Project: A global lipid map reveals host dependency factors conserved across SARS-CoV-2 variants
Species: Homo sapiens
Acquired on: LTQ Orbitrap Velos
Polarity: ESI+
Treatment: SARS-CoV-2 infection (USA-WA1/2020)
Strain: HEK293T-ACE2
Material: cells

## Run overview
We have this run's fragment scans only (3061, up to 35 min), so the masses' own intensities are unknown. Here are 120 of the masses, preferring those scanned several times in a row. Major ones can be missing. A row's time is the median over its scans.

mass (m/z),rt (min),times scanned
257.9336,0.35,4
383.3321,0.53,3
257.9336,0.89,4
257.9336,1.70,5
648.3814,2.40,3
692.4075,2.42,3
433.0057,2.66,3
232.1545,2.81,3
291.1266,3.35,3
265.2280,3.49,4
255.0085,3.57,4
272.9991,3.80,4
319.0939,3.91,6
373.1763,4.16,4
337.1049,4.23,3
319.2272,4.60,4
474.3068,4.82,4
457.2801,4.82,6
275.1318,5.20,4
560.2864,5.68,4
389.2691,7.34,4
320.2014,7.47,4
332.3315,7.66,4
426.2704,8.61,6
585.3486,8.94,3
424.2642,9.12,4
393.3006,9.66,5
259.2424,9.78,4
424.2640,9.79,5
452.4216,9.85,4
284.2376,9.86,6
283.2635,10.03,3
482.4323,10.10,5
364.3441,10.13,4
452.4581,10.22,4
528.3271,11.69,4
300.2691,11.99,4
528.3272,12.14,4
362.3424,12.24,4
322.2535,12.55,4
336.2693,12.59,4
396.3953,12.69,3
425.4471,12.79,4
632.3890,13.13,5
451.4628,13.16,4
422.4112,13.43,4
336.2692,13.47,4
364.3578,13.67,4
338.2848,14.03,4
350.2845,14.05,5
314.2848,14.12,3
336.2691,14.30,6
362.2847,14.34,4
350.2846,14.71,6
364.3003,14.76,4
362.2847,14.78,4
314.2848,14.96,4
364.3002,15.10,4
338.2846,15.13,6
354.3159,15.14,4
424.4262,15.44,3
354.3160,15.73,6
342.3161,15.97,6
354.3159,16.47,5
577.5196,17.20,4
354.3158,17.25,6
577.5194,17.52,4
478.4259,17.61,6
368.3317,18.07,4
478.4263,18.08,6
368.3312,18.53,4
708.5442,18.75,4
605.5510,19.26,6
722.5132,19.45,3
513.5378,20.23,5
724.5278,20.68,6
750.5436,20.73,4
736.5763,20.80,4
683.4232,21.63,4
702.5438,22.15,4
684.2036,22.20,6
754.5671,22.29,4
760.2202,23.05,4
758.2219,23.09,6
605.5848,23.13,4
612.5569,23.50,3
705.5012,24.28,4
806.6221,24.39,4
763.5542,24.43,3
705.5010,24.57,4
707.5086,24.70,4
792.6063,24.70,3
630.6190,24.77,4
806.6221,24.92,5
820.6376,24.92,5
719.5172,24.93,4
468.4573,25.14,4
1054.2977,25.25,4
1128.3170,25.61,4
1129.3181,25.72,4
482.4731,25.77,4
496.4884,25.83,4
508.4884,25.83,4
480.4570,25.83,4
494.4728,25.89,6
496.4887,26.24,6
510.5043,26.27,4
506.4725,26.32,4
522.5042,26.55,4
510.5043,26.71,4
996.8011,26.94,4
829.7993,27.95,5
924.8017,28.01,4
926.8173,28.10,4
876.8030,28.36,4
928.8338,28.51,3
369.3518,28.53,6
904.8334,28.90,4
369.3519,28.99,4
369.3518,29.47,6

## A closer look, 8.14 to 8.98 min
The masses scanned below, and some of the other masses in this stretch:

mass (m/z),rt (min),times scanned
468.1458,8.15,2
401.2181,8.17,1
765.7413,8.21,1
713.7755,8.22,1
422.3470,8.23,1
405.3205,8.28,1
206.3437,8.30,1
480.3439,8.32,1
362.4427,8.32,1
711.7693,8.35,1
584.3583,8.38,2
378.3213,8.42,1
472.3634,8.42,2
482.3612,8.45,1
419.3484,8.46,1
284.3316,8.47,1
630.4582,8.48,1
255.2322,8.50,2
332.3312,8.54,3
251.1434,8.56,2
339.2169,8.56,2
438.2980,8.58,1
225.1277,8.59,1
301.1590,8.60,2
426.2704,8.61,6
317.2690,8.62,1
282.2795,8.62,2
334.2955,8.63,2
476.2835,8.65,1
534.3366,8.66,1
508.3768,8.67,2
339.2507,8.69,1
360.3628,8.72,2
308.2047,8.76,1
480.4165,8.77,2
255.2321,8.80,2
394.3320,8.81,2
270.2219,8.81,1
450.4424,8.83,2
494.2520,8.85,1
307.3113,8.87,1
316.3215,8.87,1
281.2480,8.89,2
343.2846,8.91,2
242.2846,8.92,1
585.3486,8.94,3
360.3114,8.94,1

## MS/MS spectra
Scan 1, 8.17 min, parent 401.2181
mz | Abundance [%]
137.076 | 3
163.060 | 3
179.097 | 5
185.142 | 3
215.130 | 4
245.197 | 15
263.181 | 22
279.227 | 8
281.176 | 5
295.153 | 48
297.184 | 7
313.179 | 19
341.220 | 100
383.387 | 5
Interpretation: Tentative formulas, best first: C21H29N4O4+, score 0.11.

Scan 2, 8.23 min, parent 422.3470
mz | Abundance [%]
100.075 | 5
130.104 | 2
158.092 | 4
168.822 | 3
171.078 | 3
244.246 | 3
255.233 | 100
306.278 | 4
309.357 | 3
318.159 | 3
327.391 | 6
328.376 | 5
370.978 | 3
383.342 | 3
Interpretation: Tentative composition C22H48NO6+. This scan alone may not settle the call. Some main peaks are unassigned, so the spectrum may be mixed.

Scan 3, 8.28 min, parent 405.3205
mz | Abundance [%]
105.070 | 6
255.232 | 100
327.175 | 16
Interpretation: Tentative composition C22H45O6+.
Fragment ions: 105.070: C8H9+ | 255.232: C16H31O2+
Candidates for C22H44O6 [M+H]+, with the chance of each: 2-[2-[2-(2-hydroxyethoxy)ethoxy]ethoxy]ethyl tetradecanoate, CCCCCCCCCCCCCC(=O)OCCOCCOCCOCCO, p=0.42 | other, p=0.58

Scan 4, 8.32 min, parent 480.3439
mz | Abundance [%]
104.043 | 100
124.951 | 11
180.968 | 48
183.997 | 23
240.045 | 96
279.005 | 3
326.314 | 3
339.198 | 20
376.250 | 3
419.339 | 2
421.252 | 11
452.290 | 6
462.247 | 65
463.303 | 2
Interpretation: Tentative composition C24H51NO6P+. This scan alone may not settle the call. Some main peaks are unassigned, so the spectrum may be mixed.

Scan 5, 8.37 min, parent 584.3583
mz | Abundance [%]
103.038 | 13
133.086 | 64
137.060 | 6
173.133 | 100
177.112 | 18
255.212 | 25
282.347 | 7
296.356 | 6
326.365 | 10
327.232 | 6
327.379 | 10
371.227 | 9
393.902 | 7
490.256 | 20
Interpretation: Low-mass fragments fit 173.133 C13H17+, 133.086 C6H13O3+.

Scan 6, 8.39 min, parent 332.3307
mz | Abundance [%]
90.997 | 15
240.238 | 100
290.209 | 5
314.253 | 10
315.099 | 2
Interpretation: Tentative composition C23H42N+. This scan alone may not settle the call. Some main peaks are unassigned, so the spectrum may be mixed.

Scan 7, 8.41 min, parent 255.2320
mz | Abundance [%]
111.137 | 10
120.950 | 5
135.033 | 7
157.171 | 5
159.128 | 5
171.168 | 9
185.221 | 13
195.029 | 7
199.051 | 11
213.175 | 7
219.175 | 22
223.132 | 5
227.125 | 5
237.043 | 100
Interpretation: Tentative composition C16H31O2+. This scan alone may not settle the call. Some main peaks are unassigned, so the spectrum may be mixed.

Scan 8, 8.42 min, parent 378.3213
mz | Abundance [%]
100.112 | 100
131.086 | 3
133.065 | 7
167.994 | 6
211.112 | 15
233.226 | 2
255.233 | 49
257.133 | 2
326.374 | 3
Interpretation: Low-mass fragments fit 100.112 C6H14N+. Tentative formulas, best first: C20H44NO5+, score 0.38.

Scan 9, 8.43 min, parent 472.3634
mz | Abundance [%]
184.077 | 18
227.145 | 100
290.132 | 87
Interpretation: The ion is C26H50NO6+. This scan alone may not settle the call.

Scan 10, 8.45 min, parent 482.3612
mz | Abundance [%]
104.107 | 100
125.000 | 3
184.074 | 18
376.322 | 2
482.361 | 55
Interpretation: Likely the lipid LPC O-16:0 (C24H52NO6P, [M+H]+).
Fragment ions: 104.107: C5H14NO+ | 184.074: C5H15NO4P+ | 482.361: C24H53NO6P+ precursor

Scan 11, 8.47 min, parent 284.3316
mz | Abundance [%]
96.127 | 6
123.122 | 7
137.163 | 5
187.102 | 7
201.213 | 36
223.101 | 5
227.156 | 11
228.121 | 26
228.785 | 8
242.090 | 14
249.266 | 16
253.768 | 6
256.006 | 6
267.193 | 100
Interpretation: Tentative composition C19H42N+. Some main peaks are unassigned, so the spectrum may be mixed.

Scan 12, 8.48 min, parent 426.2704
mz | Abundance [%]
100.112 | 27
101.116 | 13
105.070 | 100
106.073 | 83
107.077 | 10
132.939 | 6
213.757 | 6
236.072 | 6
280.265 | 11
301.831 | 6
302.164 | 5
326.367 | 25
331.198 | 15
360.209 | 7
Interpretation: Low-mass fragments fit 105.070 C8H9+, 100.112 C6H14N+.

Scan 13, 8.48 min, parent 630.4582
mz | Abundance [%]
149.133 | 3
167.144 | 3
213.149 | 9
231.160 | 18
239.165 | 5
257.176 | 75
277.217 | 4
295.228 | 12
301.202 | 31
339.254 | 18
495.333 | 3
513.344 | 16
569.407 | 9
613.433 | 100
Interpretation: Level 4: C34H60O9 | [M+NH4]+.
Fragment ions: 213.149: C12H21O3+ | 231.160: C12H23O4+ | 239.165: C14H23O3+ | 257.176: C14H25O4+ | 277.217: C18H29O2+ | 295.228: C18H31O3+ | 301.202: C16H29O5+ | 339.254: C20H35O4+ | 513.344: C28H49O8+ | 569.407: C32H57O8+ (loss of C2H7NO) | 613.433: C34H61O9+ (loss of NH3)

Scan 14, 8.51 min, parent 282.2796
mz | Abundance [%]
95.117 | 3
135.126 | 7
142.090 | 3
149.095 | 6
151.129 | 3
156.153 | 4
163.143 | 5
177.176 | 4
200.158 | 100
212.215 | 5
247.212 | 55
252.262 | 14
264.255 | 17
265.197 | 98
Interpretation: Tentative composition C18H36NO+. Some main peaks are unassigned, so the spectrum may be mixed.

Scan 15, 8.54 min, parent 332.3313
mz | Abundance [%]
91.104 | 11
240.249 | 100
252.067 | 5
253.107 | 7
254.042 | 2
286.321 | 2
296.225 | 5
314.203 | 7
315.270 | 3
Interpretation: Tentative composition C23H42N+. This scan alone may not settle the call. Some main peaks are unassigned, so the spectrum may be mixed.

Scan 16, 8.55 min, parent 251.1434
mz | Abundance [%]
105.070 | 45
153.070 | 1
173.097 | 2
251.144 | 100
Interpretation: The ion is C18H19O+.
Fragment ions: 105.070: C8H9+ | 251.144: C18H19O+ precursor

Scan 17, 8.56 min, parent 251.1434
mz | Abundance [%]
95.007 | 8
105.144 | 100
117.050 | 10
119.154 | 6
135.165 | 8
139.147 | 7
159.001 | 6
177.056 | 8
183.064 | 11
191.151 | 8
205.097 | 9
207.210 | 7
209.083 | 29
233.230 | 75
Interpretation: The ion is C18H19O+. This scan alone may not settle the call. Some main peaks are unassigned, so the spectrum may be mixed.

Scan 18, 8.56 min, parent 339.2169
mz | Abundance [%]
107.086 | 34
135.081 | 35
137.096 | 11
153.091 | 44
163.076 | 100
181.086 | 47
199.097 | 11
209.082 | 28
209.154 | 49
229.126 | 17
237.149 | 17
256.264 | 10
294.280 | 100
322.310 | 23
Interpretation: Tentative composition C19H31O5+.
Fragment ions: 107.086: C8H11+ | 135.081: C9H11O+ | 137.096: C9H13O+ | 153.091: C9H13O2+ | 163.076: C10H11O2+ | 181.086: C10H13O3+ | 199.097: C10H15O4+ | 209.082: C11H13O4+ | 209.154: C13H21O2+ | 237.149: C14H21O3+

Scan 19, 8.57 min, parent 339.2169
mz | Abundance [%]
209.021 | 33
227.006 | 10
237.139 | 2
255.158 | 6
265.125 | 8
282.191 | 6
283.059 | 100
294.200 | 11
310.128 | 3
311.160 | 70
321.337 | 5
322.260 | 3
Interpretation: Tentative composition C19H31O5+. This scan alone may not settle the call. Some main peaks are unassigned, so the spectrum may be mixed.

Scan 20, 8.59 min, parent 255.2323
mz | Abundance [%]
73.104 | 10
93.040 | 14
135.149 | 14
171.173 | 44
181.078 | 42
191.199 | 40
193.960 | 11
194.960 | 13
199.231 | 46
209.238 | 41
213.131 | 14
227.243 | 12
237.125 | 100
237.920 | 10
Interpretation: The ion is C16H31O2+. This scan alone may not settle the call. Some main peaks are unassigned, so the spectrum may be mixed.

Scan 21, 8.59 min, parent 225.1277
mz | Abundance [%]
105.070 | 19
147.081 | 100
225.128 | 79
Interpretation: The ion is C16H17O+.
Fragment ions: 105.070: C8H9+ | 147.081: C10H11O+ (loss of C6H6) | 225.128: C16H17O+ precursor

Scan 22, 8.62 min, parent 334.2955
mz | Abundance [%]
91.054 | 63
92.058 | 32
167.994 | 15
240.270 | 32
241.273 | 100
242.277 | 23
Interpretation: Tentative composition C18H40NO4+. Another ion of the same compound would help confirm this.

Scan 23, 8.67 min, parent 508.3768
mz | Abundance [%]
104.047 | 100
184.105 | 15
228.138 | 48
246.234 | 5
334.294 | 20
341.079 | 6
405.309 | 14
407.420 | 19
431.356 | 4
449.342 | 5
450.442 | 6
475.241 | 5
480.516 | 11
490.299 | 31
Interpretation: Tentative composition C26H55NO6P+.
Fragment ions: 228.138: C15H18NO+

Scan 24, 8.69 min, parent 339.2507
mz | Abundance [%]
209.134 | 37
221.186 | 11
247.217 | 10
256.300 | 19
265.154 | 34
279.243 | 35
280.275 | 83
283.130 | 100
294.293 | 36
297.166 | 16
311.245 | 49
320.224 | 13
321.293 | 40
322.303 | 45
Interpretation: The ion is C18H36NaO4+. Another ion of the same compound would help confirm this. Some main peaks are unassigned, so the spectrum may be mixed.

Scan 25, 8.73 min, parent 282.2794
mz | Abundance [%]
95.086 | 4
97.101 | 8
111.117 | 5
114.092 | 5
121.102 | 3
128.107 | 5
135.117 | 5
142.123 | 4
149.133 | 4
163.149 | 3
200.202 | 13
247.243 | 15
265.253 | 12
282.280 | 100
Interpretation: A weak lead: FA 18:1 amide, C18H35NO, [M+H]+.
Fragment ions: 95.086: C7H11+ | 97.101: C7H13+ | 111.117: C8H15+ | 114.092: C6H12NO+ | 121.102: C9H13+ | 128.107: C7H14NO+ | 135.117: C10H15+ | 142.123: C8H16NO+ | 149.133: C11H17+ | 200.202: C12H26NO+ (loss of C6H10) | 247.243: C18H31+ (loss of H2O + NH3) | 265.253: C18H33O+ (loss of NH3) | 282.280: C18H36NO+ precursor

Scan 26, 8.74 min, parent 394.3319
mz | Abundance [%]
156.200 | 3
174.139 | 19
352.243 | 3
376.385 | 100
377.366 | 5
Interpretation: Tentative composition C24H44NO3+. This scan alone may not settle the call. Some main peaks are unassigned, so the spectrum may be mixed.

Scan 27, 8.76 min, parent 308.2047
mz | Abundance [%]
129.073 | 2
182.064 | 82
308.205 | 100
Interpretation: Tentative composition C18H30NOS+.
Fragment ions: 182.064: C9H12NOS+ | 308.205: C18H30NOS+ precursor

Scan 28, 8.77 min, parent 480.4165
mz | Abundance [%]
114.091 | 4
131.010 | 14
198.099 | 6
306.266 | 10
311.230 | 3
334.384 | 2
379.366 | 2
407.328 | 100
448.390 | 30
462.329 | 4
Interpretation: C28H54N3O3+; most likely C28H53N3O3 as [M+H]+. No structure assigned. This scan alone may not settle the call.
Fragment ions: 114.091: C6H12NO+ | 306.266: C19H34N2O+• | 407.328: C24H43N2O3+ (loss of C4H11N) | 448.390: C27H50N3O2+ (loss of CH4O)

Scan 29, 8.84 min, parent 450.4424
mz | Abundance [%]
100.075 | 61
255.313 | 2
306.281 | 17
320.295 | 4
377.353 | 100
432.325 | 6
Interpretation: Tentative composition C28H56N3O+.
Fragment ions: 100.075: C5H10NO+ | 306.281: C20H36NO+ | 320.295: C21H38NO+ | 377.353: C24H45N2O+ (loss of C4H11N)

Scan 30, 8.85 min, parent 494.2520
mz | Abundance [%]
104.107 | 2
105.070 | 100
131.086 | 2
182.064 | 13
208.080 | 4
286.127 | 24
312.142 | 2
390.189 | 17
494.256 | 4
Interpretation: Low-mass fragments fit 105.070 C8H9+.

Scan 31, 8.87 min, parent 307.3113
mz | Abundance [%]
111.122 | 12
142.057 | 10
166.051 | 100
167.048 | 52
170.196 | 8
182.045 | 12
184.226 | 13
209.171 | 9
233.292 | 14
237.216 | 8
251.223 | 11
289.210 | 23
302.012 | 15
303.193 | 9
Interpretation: Tentative composition C20H39N2+. This scan alone may not settle the call. Some main peaks are unassigned, so the spectrum may be mixed.

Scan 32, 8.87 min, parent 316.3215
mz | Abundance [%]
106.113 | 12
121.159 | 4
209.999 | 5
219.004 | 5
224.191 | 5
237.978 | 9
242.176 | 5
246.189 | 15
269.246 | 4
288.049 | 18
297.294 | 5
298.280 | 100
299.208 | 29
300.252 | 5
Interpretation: Tentative composition C19H42NO2+. Some main peaks are unassigned, so the spectrum may be mixed.

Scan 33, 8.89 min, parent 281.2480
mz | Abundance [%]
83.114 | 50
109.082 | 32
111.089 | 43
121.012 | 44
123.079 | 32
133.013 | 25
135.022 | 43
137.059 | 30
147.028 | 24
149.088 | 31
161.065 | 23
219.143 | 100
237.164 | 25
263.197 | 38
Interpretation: The ion is C18H33O2+. This scan alone may not settle the call. Some main peaks are unassigned, so the spectrum may be mixed.

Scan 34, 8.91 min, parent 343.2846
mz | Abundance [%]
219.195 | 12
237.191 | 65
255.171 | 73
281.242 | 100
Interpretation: The ion is C20H39O4+. This scan alone may not settle the call. Some main peaks are unassigned, so the spectrum may be mixed.

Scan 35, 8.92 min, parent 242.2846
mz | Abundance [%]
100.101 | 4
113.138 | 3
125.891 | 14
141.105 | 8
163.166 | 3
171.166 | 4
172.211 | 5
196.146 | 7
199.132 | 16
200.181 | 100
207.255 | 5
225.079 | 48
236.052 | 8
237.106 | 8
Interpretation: The ion is C16H36N+. Some main peaks are unassigned, so the spectrum may be mixed.

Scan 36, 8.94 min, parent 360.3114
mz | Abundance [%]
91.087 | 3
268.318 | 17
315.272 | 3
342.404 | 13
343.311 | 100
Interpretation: Tentative composition C20H42NO4+. Another ion of the same compound would help confirm this.

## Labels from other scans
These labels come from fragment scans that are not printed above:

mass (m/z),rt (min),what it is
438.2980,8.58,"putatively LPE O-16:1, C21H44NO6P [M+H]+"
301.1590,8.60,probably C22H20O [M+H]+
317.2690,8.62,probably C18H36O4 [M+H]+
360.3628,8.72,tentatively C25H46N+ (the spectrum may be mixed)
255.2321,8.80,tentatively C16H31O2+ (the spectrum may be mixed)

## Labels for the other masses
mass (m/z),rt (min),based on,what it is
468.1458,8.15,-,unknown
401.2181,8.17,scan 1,unknown
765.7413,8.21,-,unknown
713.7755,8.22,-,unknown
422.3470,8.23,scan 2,tentatively C22H48NO6+ (the spectrum may be mixed)
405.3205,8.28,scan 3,tentatively C22H45O6+
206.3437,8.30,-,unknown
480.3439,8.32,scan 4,tentatively C24H51NO6P+ (the spectrum may be mixed)
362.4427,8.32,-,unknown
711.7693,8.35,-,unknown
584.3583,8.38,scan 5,unknown
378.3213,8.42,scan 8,unknown
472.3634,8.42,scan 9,probably C26H50NO6+
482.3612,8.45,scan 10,"likely LPC O-16:0, C24H52NO6P [M+H]+"
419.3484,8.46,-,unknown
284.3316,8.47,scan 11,tentatively C19H42N+ (the spectrum may be mixed)
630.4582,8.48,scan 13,probably C34H60O9 [M+NH4]+
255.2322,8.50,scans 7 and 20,tentatively C16H31O2+ (the spectrum may be mixed)
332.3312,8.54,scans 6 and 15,tentatively C23H42N+ (the spectrum may be mixed)
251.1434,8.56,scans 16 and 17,C18H19O+
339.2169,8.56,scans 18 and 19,tentatively C19H31O5+
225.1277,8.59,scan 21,C16H17O+
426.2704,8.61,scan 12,unknown
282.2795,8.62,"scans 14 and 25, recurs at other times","tentatively FA 18:1 amide, C18H35NO [M+H]+, usually a lab contaminant (perhaps background, or a peak's tail)"
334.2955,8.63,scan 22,tentatively C18H40NO4+
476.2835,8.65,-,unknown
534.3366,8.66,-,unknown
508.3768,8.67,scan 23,tentatively C26H55NO6P+
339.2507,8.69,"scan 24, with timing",probably [M+Na]+ of the molecule that gives 317.2690 (C18H36O4)
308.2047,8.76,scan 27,tentatively C18H30NOS+
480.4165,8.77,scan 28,probably C28H53N3O3 [M+H]+
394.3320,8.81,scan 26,tentatively C24H44NO3+ (the spectrum may be mixed)
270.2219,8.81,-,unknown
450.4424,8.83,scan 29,tentatively C28H56N3O+
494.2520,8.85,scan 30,unknown
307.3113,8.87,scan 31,tentatively C20H39N2+ (the spectrum may be mixed)
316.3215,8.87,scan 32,tentatively C19H42NO2+ (the spectrum may be mixed)
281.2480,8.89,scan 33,probably C18H33O2+ (the spectrum may be mixed)
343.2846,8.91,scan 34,probably C20H39O4+ (the spectrum may be mixed)
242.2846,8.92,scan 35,probably C16H36N+ (the spectrum may be mixed)
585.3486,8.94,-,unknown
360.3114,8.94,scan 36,tentatively C20H42NO4+

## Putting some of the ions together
- At 8.62 min, 2 masses probably come from one molecule, C18H36O4: 317.2690 [M+H]+ and 339.2507 [M+Na]+.